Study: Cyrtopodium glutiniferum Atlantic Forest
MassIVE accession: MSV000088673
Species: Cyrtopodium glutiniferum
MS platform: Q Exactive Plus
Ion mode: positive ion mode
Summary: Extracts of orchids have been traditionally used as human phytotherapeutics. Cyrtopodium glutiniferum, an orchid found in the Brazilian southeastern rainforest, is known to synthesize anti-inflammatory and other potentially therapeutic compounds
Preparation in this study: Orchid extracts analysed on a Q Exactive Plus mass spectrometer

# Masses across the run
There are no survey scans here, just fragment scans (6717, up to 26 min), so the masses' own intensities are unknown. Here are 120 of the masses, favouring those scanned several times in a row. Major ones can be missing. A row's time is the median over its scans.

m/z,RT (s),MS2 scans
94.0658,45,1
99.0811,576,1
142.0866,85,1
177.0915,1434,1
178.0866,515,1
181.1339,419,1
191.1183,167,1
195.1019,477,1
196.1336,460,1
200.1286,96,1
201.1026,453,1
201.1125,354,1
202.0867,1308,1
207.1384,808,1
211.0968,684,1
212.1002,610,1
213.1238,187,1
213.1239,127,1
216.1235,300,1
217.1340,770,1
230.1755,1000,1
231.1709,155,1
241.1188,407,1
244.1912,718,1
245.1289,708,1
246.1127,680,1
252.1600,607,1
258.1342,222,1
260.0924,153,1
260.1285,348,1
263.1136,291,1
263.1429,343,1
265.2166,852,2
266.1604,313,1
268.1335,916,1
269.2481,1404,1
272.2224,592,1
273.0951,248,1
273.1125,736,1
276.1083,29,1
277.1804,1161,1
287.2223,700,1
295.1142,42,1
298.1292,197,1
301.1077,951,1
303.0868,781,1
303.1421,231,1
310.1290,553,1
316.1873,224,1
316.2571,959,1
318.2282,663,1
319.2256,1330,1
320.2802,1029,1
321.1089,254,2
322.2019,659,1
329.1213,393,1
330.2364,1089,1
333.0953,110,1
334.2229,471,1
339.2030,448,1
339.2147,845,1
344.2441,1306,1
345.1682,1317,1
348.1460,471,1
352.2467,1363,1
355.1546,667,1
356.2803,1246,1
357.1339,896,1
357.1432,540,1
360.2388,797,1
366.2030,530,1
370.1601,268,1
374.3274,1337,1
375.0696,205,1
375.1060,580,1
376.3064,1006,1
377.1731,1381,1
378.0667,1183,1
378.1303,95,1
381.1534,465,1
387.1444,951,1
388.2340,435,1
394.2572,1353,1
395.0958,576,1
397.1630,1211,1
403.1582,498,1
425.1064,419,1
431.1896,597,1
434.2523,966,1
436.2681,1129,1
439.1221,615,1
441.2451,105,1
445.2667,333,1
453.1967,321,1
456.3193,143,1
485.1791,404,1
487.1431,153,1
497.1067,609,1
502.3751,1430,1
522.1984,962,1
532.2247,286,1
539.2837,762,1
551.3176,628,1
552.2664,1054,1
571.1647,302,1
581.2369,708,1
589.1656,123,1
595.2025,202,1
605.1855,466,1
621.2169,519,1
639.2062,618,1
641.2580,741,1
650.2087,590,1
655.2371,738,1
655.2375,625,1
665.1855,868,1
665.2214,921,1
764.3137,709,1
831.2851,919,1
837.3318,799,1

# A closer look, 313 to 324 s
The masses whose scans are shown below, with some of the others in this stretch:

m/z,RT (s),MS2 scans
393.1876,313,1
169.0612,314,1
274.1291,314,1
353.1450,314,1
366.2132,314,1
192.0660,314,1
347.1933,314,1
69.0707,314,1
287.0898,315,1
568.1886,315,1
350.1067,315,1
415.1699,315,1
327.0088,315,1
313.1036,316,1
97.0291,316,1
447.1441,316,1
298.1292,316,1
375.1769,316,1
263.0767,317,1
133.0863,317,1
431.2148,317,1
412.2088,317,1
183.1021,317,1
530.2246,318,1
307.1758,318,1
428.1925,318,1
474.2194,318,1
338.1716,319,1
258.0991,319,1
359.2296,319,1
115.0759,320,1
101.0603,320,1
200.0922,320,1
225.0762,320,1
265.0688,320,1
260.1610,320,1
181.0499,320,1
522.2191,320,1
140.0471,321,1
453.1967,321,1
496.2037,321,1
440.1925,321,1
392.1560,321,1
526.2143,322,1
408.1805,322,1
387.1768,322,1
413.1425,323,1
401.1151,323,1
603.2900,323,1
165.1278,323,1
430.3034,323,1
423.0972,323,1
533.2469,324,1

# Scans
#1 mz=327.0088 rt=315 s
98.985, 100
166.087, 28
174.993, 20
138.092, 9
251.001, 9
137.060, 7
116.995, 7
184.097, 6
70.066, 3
Best ion formula, uncertain: C9H19Cl3O4P+.

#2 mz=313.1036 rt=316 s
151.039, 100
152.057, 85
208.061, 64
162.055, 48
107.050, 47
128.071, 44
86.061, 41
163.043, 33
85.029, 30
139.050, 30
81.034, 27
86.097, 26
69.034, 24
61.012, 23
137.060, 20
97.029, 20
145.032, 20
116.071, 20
Small ions: 151.039 C8H7O3+, 128.071 C6H10NO2+, 107.050 C7H7O+, 86.061 C4H8NO+, 85.029 C4H5O2+. No confident formula. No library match.

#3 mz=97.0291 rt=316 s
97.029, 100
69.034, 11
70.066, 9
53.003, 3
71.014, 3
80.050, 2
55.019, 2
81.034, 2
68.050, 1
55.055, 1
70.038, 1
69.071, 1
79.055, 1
Mass differences fit CO to 69.034, C2H2O to 55.019. Small ions: 81.034 C5H5O+, 69.034 C4H5O+. No confident formula. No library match.

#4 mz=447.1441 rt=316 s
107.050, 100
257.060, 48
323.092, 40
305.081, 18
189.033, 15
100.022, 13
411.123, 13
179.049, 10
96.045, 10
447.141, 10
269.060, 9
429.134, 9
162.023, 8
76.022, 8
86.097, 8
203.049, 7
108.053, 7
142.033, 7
Mass differences fit 2 H2O to 411.123. Fragments: 305.081 C11H17N2O6S+, 257.060 C10H13N2O4S+, 189.033 C6H9N2O3S+, 107.050 C7H7O+. C18H27N2O9S+; most likely C18H26N2O9S as [M+H]+. No structure assigned. Confidence 0.81.

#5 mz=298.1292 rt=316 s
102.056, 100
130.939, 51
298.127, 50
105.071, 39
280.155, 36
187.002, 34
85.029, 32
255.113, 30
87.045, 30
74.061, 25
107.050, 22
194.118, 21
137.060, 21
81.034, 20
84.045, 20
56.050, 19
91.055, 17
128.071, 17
Peaks explained: 105.071 C8H9+, 102.056 C4H8NO2+, 87.045 C4H7O2+, 85.029 C4H5O2+. Best ion formula, uncertain: C14H20NO6+. Confidence 0.65.

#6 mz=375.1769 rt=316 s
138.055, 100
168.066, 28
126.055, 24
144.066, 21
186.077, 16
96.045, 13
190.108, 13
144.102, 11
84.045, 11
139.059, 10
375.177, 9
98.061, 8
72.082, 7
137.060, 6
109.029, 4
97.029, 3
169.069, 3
Peaks explained: 168.066 C8H10NO3+, 138.055 C7H8NO2+. Best ion formula, uncertain: C16H27N2O8+. Confidence 0.83.

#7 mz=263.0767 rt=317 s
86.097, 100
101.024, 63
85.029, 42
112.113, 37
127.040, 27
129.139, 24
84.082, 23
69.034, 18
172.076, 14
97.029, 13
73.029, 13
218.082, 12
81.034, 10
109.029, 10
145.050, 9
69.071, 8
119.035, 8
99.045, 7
Mass differences fit C6H10O5 to 101.024. Small ions: 127.040 C6H7O3+, 101.024 C4H5O3+, 85.029 C4H5O2+, 84.082 C5H10N+, 69.034 C4H5O+. No confident formula. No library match.

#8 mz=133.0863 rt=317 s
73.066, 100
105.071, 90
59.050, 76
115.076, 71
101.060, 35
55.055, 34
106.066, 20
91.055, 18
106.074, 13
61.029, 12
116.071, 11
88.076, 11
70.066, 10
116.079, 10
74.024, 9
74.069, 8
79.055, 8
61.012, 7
Mass differences fit H2O to 115.076, CH4O to 101.060, C2H4O2 to 73.066. Small ions: 115.076 C6H11O2+, 101.060 C5H9O2+, 88.076 C4H10NO+, 74.024 C2H4NO2+, 73.066 C4H9O+. No confident formula. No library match.

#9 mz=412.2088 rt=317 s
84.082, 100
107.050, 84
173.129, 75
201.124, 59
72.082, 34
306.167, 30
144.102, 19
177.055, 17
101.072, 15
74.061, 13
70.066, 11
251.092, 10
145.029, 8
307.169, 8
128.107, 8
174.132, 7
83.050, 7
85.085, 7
Tentative formulas, best first: C19H30N3O7+ 0.54. If right, neutral C19H29N3O7, [M+H]+. Assuming C19H30N3O7+: assigned ions: 201.124 C9H17N2O3+, 173.129 C8H17N2O2+, 107.050 C7H7O+, 84.082 C5H10N+. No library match.

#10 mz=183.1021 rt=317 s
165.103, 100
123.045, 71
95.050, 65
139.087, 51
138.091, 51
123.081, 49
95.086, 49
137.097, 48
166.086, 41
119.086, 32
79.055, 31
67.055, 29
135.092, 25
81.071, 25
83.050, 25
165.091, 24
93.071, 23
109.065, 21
Mass differences fit H2O to 165.091, CH2O2 to 137.097, C2H4O2 to 123.081, CH2O2 + H2O to 119.086. Fragment formulas: 137.097 C9H13O+, 123.081 C8H11O+, 123.045 C7H7O2+, 119.086 C9H11+, 95.086 C7H11+, 95.050 C6H7O+. Composition C10H15O3+; not identified further. Confidence 0.99.

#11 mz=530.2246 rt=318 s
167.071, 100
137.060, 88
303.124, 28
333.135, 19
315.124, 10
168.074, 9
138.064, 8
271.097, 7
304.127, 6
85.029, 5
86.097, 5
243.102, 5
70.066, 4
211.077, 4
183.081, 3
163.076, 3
Peaks explained: 303.124 C17H19O5+, 167.071 C9H11O3+, 137.060 C8H9O2+. C24H36NO12+; most likely C24H32O12 as [M+NH4]+. No structure assigned. Confidence 0.99.

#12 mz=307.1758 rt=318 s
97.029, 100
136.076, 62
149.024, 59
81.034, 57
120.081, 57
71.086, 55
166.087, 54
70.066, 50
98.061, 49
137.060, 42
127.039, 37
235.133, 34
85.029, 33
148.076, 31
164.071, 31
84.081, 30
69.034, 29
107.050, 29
Small ions: 120.081 C8H10N+, 98.061 C5H8NO+, 97.029 C5H5O2+, 81.034 C5H5O+, 70.066 C4H8N+. No confident formula. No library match.

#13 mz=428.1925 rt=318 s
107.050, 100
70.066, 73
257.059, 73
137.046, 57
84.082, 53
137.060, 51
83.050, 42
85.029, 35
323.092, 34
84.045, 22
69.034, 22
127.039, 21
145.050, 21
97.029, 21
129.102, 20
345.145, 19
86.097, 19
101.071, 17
Small ions: 137.046 C5H5N4O+, 107.050 C7H7O+, 84.082 C5H10N+, 83.050 C5H7O+, 70.066 C4H8N+. No confident formula. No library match.

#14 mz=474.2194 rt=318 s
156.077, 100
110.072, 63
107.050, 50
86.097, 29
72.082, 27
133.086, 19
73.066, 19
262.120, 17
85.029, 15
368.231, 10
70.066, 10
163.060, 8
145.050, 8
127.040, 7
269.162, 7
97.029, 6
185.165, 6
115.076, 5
Composition C18H36NO13+; not identified further. A better scan would help confirm this.

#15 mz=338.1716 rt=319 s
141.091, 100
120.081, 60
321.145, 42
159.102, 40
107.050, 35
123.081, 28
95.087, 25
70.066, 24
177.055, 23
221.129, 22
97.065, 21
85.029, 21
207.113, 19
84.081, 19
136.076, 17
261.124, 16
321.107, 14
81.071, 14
Peaks explained: 321.145 C16H21N2O5+, 159.102 C8H15O3+, 141.091 C8H13O2+, 120.081 C8H10N+. Composition C16H24N3O5+; not identified further. Confidence 0.96.

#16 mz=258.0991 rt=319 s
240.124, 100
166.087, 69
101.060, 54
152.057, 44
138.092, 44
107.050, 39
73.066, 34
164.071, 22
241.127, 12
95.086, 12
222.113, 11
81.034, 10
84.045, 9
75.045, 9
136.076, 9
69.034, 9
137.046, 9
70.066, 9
Best ion formula, uncertain: C12H12N5O2+. A better scan would help confirm this.

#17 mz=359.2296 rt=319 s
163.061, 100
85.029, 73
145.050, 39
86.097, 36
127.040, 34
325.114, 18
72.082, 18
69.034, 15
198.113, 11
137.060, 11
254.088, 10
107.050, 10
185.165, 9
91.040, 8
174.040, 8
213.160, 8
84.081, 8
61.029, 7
Best ion formula, uncertain: C16H31N4O5+. This spectrum alone may not be enough to confirm it. Confidence 0.59.

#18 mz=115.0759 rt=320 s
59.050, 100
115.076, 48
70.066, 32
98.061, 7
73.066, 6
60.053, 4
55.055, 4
Small ions: 73.066 C4H9O+, 70.066 C4H8N+. No confident formula. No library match.

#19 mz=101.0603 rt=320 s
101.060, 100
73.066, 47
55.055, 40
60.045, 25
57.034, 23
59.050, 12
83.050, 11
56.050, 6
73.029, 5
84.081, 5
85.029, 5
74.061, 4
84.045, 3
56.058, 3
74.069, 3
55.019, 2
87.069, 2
Mass differences fit H2O to 83.050, CO to 73.066, C2H2O to 59.050, CH2O2 to 55.055. Small ions: 85.029 C4H5O2+, 83.050 C5H7O+, 73.066 C4H9O+, 73.029 C3H5O2+. No confident formula. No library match.

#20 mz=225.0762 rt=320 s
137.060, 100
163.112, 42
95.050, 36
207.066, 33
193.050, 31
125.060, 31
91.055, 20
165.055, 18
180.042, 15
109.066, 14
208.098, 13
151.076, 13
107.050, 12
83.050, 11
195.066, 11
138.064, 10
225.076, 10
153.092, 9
Mass differences fit H2O to 207.066, CH4O to 193.050, C2H4O2 to 165.055, C2H2O3 to 151.076. Fragments: 207.066 C11H11O4+, 137.060 C8H9O2+, 95.050 C6H7O+. C11H13O5+; most likely C11H12O5 as [M+H]+. No structure assigned. Confidence 0.88.

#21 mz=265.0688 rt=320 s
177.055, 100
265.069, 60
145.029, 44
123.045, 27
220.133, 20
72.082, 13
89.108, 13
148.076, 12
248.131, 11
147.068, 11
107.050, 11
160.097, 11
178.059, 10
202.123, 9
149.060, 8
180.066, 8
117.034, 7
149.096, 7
Best ion formula, uncertain: C11H14NaO6+. Another ion of the same compound would help confirm this. Confidence 0.61.

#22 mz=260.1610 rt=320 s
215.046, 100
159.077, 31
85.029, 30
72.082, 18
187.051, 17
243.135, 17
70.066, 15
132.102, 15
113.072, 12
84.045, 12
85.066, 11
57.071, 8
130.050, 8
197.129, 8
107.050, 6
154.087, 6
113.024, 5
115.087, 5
Mass differences fit NH3 to 243.135. Best ion formula, uncertain: C11H22N3O4+. This spectrum alone may not be enough to confirm it. Confidence 0.70.

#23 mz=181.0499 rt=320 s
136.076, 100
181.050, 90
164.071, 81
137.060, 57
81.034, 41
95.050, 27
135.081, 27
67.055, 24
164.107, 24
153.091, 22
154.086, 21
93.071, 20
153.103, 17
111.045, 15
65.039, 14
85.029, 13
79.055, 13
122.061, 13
Mass differences fit CO2 to 137.060, C3H2O3 to 95.050. Assigned ions: 137.060 C8H9O2+, 111.045 C6H7O2+, 95.050 C6H7O+, 93.071 C7H9+, 81.034 C5H5O+, 67.055 C5H7+. Best ion formula, uncertain: C9H9O4+.

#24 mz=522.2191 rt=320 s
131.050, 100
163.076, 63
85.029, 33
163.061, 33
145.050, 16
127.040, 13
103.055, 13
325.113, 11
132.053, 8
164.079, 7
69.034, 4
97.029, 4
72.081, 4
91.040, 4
Assigned ions: 163.076 C10H11O2+, 131.050 C9H7O+. Tentatively COc1cc(C=CCO)ccc1OC1OC(COC2OC(CO)C(O)C(O)C2O)C(O)C(O)C1O or a related isomer (C22H32O13, [M+NH4]+). Confidence 0.52.

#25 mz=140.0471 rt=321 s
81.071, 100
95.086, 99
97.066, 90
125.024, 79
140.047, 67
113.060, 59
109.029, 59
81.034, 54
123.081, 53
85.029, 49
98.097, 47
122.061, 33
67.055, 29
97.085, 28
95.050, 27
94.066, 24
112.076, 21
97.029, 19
Small ions: 125.024 C6H5O3+, 109.029 C6H5O2+, 85.029 C4H5O2+, 81.034 C5H5O+, 67.055 C5H7+. No confident formula. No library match.

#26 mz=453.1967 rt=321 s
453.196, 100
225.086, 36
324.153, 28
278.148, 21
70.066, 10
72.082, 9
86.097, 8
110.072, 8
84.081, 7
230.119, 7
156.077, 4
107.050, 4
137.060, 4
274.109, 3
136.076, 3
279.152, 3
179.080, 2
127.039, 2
Assigned ions: 278.148 C12H21N3NaO3+, 225.086 C8H14N2NaO4+, 70.066 C4H8N+. C18H30N4NaO8+; most likely C18H30N4O8 as [M+Na]+. No structure assigned. Confidence 0.92.

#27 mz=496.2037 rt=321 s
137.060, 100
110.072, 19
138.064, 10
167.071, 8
Assigned product ions: 167.071 C9H11O3+, 137.060 C8H9O2+. Best ion formula, uncertain: C20H34NO13+. Confidence 0.51.

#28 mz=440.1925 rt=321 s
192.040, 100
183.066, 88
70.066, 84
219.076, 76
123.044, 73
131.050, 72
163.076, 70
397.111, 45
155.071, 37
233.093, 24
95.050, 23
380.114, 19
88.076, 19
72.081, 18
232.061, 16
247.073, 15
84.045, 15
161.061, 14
Composition C21H30NO9+; not identified further. Confidence 0.99.

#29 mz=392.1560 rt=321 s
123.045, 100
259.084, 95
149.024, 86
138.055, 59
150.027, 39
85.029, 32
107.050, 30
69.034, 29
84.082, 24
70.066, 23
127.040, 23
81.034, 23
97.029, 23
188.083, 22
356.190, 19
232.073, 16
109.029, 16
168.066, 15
Fragments: 259.084 C11H15O7+, 149.024 C8H5O3+, 123.045 C7H7O2+. Best ion formula, uncertain: C16H26NO10+. Confidence 0.79.

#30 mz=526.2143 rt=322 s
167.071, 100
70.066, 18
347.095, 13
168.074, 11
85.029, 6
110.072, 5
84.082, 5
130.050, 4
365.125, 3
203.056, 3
Assigned product ions: 167.071 C9H11O3+, 85.029 C4H5O2+. C21H36NO14+; most likely C21H32O14 as [M+NH4]+. No structure assigned. Confidence 0.95.

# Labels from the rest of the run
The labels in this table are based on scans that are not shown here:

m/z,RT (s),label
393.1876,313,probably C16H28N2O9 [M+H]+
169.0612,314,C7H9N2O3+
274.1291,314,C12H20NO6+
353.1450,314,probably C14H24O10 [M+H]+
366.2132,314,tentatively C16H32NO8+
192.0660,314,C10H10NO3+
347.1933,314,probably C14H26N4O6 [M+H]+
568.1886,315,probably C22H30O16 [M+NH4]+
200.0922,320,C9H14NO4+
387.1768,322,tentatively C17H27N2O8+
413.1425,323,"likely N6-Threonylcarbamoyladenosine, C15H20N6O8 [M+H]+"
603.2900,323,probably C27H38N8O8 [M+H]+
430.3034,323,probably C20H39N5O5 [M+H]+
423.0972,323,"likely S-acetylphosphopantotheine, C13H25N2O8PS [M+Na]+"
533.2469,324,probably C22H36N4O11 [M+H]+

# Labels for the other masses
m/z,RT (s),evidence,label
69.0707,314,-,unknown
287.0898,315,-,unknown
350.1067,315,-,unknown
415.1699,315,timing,probably [M+Na]+ of the molecule that gives 393.1876 (C16H28N2O9)
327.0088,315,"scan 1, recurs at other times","tentatively C9H19Cl3O4P+ (perhaps background, or a peak's tail)"
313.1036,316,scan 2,unknown
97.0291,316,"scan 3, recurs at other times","unknown (perhaps background, or a peak's tail)"
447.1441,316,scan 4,probably C18H26N2O9S [M+H]+
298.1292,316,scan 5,tentatively C14H20NO6+
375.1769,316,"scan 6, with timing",probably [M+H-H2O]+ of the molecule that gives 393.1876 (C16H28N2O9)
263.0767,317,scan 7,unknown
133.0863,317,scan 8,unknown
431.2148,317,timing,probably [M+H]+ of the molecule that gives 453.1967 (C18H30N4O8)
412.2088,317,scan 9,unknown
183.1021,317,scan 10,C10H15O3+
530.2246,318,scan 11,probably C24H32O12 [M+NH4]+
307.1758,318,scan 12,unknown
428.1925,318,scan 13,unknown
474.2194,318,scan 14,probably C18H36NO13+
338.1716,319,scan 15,C16H24N3O5+
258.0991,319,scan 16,tentatively C12H12N5O2+
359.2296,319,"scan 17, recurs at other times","tentatively C16H31N4O5+ (perhaps background, or a peak's tail)"
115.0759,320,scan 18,unknown
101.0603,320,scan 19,unknown
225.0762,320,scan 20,probably C11H12O5 [M+H]+
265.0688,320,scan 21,tentatively C11H14NaO6+
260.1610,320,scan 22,tentatively C11H22N3O4+
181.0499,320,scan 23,tentatively C9H9O4+
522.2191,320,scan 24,"tentatively COc1cc(C=CCO)ccc1OC1OC(COC2OC(CO)C(O)C(O)C2O)C(O)C(O)C1O or an isomer, C22H32O13 [M+NH4]+"
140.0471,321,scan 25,unknown
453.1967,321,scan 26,probably C18H30N4O8 [M+Na]+
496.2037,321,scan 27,tentatively C20H34NO13+
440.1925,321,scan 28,C21H30NO9+
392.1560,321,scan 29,tentatively C16H26NO10+
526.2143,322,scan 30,probably C21H32O14 [M+NH4]+
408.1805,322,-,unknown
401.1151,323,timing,probably [M+H]+ of the molecule that gives 423.0972 (likely S-acetylphosphopantotheine)
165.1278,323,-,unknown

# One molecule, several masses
- At 313 s, 3 masses probably come from one molecule, C16H28N2O9: 393.1876 [M+H]+, 415.1699 [M+Na]+ and 375.1769 [M+H-H2O]+.
- At 321 s, 2 masses probably come from one molecule, C18H30N4O8: 453.1967 [M+Na]+ and 431.2148 [M+H]+.
- At 323 s, 2 masses probably come from one molecule, likely S-acetylphosphopantotheine (C13H25N2O8PS): 423.0972 [M+Na]+ and 401.1151 [M+H]+.